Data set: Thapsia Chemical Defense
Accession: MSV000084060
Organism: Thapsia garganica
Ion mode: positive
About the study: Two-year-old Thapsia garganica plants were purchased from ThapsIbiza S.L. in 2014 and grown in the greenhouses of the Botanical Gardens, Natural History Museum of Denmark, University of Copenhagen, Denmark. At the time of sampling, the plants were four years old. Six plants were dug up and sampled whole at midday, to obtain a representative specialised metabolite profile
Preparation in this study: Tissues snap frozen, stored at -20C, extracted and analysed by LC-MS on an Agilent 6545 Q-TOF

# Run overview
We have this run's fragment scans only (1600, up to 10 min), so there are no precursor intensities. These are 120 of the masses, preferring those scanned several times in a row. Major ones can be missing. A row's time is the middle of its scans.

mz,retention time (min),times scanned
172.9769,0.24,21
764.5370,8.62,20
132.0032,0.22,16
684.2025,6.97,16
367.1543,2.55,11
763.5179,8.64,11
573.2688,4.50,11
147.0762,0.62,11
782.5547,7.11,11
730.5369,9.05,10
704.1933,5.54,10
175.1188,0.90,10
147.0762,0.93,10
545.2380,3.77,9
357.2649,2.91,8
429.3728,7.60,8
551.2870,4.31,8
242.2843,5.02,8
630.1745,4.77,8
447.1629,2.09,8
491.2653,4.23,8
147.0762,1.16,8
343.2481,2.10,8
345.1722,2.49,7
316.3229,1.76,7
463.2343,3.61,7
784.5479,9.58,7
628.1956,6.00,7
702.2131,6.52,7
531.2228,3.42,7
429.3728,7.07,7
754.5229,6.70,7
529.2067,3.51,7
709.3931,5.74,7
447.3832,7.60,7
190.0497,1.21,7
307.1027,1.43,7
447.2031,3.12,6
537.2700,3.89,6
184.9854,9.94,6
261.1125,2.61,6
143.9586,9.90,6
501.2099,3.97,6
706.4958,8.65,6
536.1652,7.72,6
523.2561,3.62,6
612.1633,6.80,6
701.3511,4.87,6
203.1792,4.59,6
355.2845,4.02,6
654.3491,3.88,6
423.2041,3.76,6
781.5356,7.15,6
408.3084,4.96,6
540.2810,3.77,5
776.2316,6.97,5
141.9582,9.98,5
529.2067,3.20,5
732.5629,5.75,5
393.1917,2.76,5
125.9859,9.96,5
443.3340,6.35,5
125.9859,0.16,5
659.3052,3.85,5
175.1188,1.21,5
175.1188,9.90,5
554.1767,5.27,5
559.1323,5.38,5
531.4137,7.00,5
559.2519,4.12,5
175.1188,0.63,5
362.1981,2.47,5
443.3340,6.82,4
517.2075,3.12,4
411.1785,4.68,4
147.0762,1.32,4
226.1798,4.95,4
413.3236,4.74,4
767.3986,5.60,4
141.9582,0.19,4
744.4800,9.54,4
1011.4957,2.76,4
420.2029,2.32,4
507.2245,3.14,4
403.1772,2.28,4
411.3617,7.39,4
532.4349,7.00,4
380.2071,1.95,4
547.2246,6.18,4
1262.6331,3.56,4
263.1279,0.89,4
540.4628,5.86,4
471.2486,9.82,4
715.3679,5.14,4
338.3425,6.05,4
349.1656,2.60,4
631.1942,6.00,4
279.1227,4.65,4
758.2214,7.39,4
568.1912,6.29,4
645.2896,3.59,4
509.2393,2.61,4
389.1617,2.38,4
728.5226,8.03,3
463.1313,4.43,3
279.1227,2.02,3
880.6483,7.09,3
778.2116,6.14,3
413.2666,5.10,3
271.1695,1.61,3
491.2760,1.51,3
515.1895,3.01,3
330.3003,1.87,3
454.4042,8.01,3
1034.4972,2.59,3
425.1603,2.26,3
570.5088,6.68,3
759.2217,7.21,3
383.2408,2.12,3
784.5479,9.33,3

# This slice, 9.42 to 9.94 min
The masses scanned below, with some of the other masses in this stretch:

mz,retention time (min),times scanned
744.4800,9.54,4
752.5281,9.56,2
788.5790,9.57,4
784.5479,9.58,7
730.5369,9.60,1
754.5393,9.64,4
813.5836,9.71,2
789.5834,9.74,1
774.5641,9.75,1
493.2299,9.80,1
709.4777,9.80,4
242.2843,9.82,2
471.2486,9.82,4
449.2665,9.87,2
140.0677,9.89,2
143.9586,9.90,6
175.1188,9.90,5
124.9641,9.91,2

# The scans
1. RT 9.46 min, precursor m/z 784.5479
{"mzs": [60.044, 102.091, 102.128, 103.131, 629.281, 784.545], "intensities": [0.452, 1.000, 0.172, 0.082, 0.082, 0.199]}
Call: Fragments with one fitting formula: 102.128 C6H16N+, 60.044 C2H6NO+. No confident formula. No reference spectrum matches.

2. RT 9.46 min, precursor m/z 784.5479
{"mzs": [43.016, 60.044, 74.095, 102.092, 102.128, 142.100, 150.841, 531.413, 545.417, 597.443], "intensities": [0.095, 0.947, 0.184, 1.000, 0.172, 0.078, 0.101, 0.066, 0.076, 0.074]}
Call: Fragments with one fitting formula: 102.128 C6H16N+, 102.092 C5H12NO+, 74.095 C4H12N+, 60.044 C2H6NO+. No confident formula. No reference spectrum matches.

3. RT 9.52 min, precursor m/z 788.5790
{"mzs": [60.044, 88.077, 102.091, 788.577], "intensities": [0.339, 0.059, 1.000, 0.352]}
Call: Fragments with one fitting formula: 102.091 C5H12NO+, 60.044 C2H6NO+. No confident formula. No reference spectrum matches.

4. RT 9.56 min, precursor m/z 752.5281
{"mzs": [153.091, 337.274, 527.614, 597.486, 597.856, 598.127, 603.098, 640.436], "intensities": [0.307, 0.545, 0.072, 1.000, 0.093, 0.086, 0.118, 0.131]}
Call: Fragments with one fitting formula: 153.091 C9H13O2+. Ranked ion formulas (unconfirmed): C42H74NO10+, score 0.12. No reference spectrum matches.

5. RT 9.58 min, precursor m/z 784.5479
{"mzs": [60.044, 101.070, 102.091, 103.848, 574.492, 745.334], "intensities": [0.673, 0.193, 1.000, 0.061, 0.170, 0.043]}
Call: Tentative composition C43H79NO9P+.
Peak assignments:
  574.492 C33H69NO4P+
  102.091 C5H12NO+
  60.044 C2H6NO+

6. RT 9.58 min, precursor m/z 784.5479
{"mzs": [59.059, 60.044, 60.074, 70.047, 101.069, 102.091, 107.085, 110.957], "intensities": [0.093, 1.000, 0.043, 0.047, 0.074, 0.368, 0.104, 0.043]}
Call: Tentative composition C43H79NO9P+.
Peak assignments:
  107.085 C8H11+
  102.091 C5H12NO+
  60.044 C2H6NO+

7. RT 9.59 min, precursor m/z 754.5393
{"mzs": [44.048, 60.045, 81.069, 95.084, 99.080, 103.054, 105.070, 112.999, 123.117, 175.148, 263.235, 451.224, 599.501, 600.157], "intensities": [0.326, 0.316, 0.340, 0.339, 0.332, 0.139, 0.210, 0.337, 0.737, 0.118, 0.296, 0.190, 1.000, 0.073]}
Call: Likely formula C42H76NO8P ([M+H]+, ion C42H77NO8P+). Likely class: Glycerophospholipids.
Peak assignments:
  599.501 C39H67O4+
  263.235 C18H31O+
  175.148 C13H19+
  123.117 C9H15+
  112.999 CH6O4P+
  105.070 C8H9+
  103.054 C8H7+
  99.080 C6H11O+
  81.069 C6H9+
  60.045 C2H6NO+
Chance of each structure for C42H76NO8P [M+H]+:
  18% CCCCCC=CCC=CCCCCCCCC(=O)OCC(COP(=O)(O)OCCNC)OC(=O)CCCCCCCC=CCC=CCCCCC
  7% CCCCCC=CCC=CCC=CCCCCCCC(=O)OCC(COP(=O)(O)OCCNC)OC(=O)CCCCCCCC=CCCCCCC
  5% CCCCCC=CCC=CCC=CCCCCC(=O)OC(COC(=O)CCCCCCCC=CCCCCCCCC)COP(=O)(O)OCCNC
  4% CCC=CCC=CCC=CCCCCCCCC(=O)OCC(COP(=O)(O)OCCNC)OC(=O)CCCCCCCCCC=CCCCCCC
  66% something else

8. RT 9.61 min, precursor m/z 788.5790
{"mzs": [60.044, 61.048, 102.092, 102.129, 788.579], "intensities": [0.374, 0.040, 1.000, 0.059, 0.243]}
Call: Fragments with one fitting formula: 102.092 C5H12NO+, 60.044 C2H6NO+. No confident formula. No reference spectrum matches.

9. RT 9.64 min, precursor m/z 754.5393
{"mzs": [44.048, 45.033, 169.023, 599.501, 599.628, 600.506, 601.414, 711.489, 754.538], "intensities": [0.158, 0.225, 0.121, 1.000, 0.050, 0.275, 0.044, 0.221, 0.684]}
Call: Tentative composition C42H77NO8P+. This scan alone may not settle the call.
Peak assignments:
  754.538 C42H77NO8P+ (precursor)
  711.489 C40H72O8P+ (loss of C2H5N)
  599.501 C39H67O4+
  45.033 C2H5O+
  44.048 C2H6N+
Chance of each structure:
  8% CCCCCC=CCC=CCCCCCCCC(=O)OCC(COP(=O)(O)OCCNC)OC(=O)CCCCCCCC=CCC=CCCCCC as [M+H]+
  3% CCC=CCC=CCC=CCCCCCCCCCC(=O)OC(COC(=O)CCCCCCCC=CCC=CCCCCC)COP(=O)(O)OC as [M+NH4]+
  3% CCC=CCC=CCC=CCCCCCC(=O)OC(COC(=O)CCCCCCCCCCCC=CCC=CCCCCC)COP(=O)(O)OC as [M+NH4]+
  3% CCCCCC=CCC=CCC=CCCCCCCC(=O)OCC(COP(=O)(O)OCCNC)OC(=O)CCCCCCCC=CCCCCCC as [M+H]+
  3% CCC=CCC=CCC=CCCCCCCCCCC(=O)OC(COC(=O)CCCCCCCC=CCC=CCCCC)COP(=O)(O)OCC as [M+NH4]+
  80% something else

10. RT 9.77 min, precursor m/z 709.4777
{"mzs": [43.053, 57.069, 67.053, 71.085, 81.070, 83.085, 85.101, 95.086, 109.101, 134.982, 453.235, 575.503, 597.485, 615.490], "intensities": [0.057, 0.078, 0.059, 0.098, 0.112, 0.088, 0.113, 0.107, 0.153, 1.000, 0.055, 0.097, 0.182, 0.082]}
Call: Likely formula C38H71O8P ([M+Na]+, ion C38H71NaO8P+). Likely class: Glycerophospholipids.
Peak assignments:
  615.490 C37H68NaO5+ (loss of CH3O3P)
  575.503 C37H67O4+
  453.235 C22H39NaO6P+
  134.982 CH5NaO4P+
  109.101 C8H13+
  95.086 C7H11+
  85.101 C6H13+
  83.085 C6H11+
  81.070 C6H9+
  71.085 C5H11+
  67.053 C5H7+
  57.069 C4H9+
  43.053 C3H7+

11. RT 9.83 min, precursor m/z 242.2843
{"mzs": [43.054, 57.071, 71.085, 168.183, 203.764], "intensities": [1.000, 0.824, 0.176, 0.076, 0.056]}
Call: Ion formula C16H36N+; adduct and structure open. Likely class: Organonitrogen compounds.
Peak assignments:
  71.085 C5H11+
  57.071 C4H9+
  43.054 C3H7+

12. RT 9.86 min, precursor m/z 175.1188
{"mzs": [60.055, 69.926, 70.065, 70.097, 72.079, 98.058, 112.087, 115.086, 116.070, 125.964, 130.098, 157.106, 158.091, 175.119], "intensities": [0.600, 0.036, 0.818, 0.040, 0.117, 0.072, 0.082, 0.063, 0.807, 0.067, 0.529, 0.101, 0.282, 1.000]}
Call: Putatively Arginine (C6H14N4O2, [M+H]+): N=C(N)NCCCC(N)C(=O)O. Belongs to Organic acids and derivatives / Carboxylic acids and derivatives.
Peak assignments:
  175.119 C6H15N4O2+ (precursor)
  158.091 C6H12N3O2+ (loss of NH3)
  130.098 C5H12N3O+ (loss of CH3NO)
  116.070 C5H10NO2+ (loss of CH5N3)
  115.086 C5H11N2O+ (loss of CH4N2O)
  112.087 C5H10N3+ (loss of CH5NO2)
  70.065 C4H8N+

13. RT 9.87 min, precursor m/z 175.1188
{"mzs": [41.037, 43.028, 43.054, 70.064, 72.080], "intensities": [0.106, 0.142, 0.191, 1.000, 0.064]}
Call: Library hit: Arginine; C6H14N4O2; [M+H]+; N=C(N)NCCCC(N)C(=O)O. (Organic acids and derivatives > Carboxylic acids and derivatives).
Peak assignments:
  70.064 C4H8N+
  43.054 C3H7+

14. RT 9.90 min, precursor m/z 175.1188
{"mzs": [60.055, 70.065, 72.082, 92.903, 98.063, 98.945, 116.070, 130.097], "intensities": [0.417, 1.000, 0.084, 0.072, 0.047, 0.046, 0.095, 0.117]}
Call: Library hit: Arginine; C6H14N4O2; [M+H]+; N=C(N)NCCCC(N)C(=O)O. Belongs to Organic acids and derivatives / Carboxylic acids and derivatives.
Peak assignments:
  130.097 C5H12N3O+ (loss of CH3NO)
  116.070 C5H10NO2+ (loss of CH5N3)
  72.082 C4H10N+
  70.065 C4H8N+

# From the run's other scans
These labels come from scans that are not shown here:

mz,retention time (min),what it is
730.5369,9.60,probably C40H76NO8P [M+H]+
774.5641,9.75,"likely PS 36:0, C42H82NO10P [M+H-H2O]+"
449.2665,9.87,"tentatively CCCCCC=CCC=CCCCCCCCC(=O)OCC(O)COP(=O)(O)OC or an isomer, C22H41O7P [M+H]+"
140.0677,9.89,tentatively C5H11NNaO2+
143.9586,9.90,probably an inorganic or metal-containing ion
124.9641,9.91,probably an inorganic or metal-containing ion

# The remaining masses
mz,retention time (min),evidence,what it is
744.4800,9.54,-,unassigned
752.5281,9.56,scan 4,unassigned
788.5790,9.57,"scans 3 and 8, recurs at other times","unassigned (perhaps background, or a peak's tail)"
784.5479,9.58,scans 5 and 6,tentatively C43H79NO9P+
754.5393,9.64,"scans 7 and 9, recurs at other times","probably C42H76NO8P [M+H]+ (perhaps background, or a peak's tail)"
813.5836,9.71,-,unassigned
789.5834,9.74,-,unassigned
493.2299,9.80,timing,probably [M+2Na-H]+ of the molecule that gives 449.2665 (tentatively CCCCCC=CCC=CCCCCCCCC(=O)OCC(O)COP(=O)(O)OC or an isomer)
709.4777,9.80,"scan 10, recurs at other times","probably C38H71O8P [M+Na]+ (perhaps background, or a peak's tail)"
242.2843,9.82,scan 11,C16H36N+
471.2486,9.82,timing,probably [M+Na]+ of the molecule that gives 449.2665 (tentatively CCCCCC=CCC=CCCCCCCCC(=O)OCC(O)COP(=O)(O)OC or an isomer)
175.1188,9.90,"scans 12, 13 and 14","putatively Arginine, C6H14N4O2 [M+H]+"

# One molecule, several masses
- At 9.87 min, 3 masses probably come from one molecule, tentatively CCCCCC=CCC=CCCCCCCCC(=O)OCC(O)COP(=O)(O)OC or an isomer (C22H41O7P): 449.2665 [M+H]+, 471.2486 [M+Na]+ and 493.2299 [M+2Na-H]+.